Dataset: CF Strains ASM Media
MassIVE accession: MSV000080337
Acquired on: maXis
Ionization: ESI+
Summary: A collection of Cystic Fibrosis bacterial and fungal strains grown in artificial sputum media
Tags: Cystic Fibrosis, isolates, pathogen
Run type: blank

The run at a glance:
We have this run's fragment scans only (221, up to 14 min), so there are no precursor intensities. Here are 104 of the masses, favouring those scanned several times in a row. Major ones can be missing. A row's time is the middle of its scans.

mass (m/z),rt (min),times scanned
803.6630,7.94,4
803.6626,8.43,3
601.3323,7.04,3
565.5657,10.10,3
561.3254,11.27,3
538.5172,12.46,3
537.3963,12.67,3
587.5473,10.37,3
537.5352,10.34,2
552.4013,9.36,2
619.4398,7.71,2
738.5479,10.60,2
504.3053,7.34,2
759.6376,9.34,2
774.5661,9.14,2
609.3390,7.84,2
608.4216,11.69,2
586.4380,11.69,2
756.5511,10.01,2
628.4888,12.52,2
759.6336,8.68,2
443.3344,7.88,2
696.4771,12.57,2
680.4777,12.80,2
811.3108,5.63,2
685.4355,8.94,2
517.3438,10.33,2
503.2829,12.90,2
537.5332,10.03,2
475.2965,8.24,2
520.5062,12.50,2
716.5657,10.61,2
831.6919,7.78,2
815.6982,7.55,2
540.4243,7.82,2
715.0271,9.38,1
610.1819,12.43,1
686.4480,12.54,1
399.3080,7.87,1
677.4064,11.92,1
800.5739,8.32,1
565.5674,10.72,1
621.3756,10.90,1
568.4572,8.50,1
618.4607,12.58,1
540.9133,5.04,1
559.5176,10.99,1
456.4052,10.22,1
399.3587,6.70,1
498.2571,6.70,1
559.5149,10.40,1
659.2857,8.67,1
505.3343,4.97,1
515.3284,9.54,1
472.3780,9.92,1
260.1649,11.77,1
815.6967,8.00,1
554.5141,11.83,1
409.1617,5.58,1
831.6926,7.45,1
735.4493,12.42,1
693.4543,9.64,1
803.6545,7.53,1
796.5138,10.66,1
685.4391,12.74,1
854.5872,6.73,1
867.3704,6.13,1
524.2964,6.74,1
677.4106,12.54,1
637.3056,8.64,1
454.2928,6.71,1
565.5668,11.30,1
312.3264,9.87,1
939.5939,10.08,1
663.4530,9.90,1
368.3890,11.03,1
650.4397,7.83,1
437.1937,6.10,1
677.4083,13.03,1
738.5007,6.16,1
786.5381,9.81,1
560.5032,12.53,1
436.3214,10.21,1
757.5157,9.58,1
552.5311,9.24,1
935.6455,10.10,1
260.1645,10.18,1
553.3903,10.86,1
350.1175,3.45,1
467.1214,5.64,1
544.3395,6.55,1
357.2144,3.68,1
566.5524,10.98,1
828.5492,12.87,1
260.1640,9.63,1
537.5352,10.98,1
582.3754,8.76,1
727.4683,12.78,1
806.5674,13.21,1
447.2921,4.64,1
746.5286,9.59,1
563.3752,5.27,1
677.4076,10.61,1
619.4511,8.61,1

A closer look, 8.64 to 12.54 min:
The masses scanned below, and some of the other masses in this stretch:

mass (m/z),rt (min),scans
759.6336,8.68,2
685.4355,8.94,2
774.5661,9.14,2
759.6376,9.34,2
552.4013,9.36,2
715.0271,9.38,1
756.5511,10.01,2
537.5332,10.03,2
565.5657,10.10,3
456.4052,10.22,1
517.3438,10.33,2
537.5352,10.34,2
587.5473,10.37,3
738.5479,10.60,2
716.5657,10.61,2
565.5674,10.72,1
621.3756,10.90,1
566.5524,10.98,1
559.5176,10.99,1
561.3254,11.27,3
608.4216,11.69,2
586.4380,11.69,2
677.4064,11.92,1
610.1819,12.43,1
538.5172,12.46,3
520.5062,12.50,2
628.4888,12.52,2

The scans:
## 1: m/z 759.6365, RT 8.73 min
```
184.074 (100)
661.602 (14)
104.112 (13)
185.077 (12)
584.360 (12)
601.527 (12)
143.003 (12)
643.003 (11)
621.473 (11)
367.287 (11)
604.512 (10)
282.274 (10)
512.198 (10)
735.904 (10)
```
[M+H]+ of SM 38:1;O2, C43H87N2O6P (rule-based lipid annotation).

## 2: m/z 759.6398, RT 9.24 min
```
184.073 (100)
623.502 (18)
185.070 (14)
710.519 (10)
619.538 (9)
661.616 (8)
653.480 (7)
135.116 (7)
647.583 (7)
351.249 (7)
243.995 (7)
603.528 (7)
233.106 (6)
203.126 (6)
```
SM 38:1;O2, C43H87N2O6P, [M+H]+; sphingomyelin by its class-specific fragments.

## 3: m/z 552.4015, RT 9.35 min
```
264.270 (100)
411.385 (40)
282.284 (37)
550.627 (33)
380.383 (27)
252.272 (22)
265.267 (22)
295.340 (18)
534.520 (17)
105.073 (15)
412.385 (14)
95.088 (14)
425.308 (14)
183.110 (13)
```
LPE 23:0, C28H58NO7P, [M+H]+; lysophosphatidylethanolamine by its class-specific fragments.

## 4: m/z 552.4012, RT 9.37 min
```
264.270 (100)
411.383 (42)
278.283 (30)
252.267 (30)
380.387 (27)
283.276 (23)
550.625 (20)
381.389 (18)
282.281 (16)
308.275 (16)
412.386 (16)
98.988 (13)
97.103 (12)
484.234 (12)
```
Fragments: 411.383 C26H51O3+, 380.387 C25H50NO+, 282.281 C18H36NO+, 278.283 C19H36N+, 264.270 C18H34N+, 252.267 C17H34N+. Level 3: LPE 23:0 | C28H58NO7P | [M+H]+.

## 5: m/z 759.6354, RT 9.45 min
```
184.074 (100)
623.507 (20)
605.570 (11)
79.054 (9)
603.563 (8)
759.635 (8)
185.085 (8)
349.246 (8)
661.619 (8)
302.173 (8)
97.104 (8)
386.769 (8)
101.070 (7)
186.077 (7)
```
Fragments: 623.507 C33H72N2O6P+, 605.570 C35H78N2O3P+, 184.074 C5H15NO4P+, 79.054 C6H7+. Lipid: SM 38:1;O2 (C43H87N2O6P, [M+H]+).

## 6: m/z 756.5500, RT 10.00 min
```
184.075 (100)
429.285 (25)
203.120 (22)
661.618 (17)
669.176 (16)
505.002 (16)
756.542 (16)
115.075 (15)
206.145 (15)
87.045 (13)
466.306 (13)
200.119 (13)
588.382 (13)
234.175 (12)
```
Level 3: PC 34:3 | C42H78NO8P | [M+H]+.

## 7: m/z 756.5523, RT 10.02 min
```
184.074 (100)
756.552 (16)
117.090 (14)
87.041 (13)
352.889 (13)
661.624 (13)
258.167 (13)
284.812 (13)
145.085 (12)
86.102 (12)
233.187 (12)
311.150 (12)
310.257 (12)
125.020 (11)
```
phosphatidylcholine; PC 34:3; C42H78NO8P; [M+H]+. Sum composition; the individual chains are not resolved.

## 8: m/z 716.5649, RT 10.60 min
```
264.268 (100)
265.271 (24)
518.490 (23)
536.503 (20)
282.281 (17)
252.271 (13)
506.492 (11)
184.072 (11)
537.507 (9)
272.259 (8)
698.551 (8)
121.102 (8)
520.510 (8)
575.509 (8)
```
Level 3: C40H77NO9 | [M+H]+ | HexCer 34:1;O3 or isomer. Sum composition; the individual chains are not resolved.

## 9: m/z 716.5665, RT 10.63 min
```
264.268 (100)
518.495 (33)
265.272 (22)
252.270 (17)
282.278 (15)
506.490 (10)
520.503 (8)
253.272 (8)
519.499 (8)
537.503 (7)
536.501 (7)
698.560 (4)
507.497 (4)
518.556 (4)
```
Likely formula C40H77NO9 ([M+H]+, ion C40H78NO9+). (p = 0.97)

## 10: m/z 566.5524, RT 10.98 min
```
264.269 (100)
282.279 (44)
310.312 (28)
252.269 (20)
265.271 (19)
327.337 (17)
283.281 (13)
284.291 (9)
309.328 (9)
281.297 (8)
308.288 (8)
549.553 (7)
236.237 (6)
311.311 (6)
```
Fragments are those of a ceramide. Mass fits Cer 18:1;O2/18:0, C36H71NO3, as [M+H]+. Double-bond positions are not determined.

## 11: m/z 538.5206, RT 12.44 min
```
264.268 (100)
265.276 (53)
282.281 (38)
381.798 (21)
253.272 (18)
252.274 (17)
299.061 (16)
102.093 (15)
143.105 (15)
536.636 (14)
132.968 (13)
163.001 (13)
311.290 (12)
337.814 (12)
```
The fragments point to ceramide: Cer 18:1;O2/16:0, C34H67NO3, [M+H]+.

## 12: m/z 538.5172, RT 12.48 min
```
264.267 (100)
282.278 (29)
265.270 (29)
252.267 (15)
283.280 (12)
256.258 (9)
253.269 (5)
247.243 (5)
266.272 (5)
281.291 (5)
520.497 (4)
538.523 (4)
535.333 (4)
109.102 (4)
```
Fragments are those of a ceramide. Mass fits Cer 18:1;O2/16:0, C34H67NO3, as [M+H]+. Double-bond positions are not determined.

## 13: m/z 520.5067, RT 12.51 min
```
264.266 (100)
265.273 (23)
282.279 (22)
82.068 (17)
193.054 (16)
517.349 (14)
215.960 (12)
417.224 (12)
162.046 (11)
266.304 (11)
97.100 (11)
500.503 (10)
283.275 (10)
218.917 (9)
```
ceramide; Cer 18:1;O2/16:0; C34H67NO3; [M+H-H2O]+.

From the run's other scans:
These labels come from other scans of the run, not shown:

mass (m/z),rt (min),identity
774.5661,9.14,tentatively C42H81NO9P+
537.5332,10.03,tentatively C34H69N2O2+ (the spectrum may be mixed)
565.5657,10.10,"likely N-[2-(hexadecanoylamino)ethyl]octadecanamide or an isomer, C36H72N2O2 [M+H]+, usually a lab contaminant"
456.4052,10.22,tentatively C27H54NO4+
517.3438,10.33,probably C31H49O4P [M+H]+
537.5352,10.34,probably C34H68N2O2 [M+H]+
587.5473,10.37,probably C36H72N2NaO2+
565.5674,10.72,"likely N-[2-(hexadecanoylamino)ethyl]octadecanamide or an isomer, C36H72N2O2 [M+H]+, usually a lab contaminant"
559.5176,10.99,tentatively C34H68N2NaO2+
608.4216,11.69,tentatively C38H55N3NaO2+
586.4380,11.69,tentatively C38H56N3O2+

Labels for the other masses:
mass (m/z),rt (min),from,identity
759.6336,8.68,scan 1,"SM 38:1;O2, C43H87N2O6P [M+H]+"
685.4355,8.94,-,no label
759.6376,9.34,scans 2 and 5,"SM 38:1;O2, C43H87N2O6P [M+H]+"
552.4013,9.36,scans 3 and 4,"LPE 23:0, C28H58NO7P [M+H]+"
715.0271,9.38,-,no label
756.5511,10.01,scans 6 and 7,"PC 34:3, C42H78NO8P [M+H]+"
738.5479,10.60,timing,probably [M+Na]+ of the molecule that gives 716.5657 (tentatively HexCer 34:1;O3 or an isomer)
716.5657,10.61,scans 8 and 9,"tentatively HexCer 34:1;O3 or an isomer, C40H77NO9 [M+H]+"
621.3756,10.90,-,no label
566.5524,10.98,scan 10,"Cer 18:1;O2/18:0, C36H71NO3 [M+H]+"
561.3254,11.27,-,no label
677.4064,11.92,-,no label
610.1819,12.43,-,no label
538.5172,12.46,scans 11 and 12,"Cer 18:1;O2/16:0, C34H67NO3 [M+H]+"
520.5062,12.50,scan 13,"Cer 18:1;O2/16:0, C34H67NO3 [M+H-H2O]+"
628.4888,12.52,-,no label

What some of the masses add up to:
- At 10.61 min, 2 masses probably come from one molecule, tentatively HexCer 34:1;O3 or an isomer (C40H77NO9): 716.5657 [M+H]+ and 738.5479 [M+Na]+.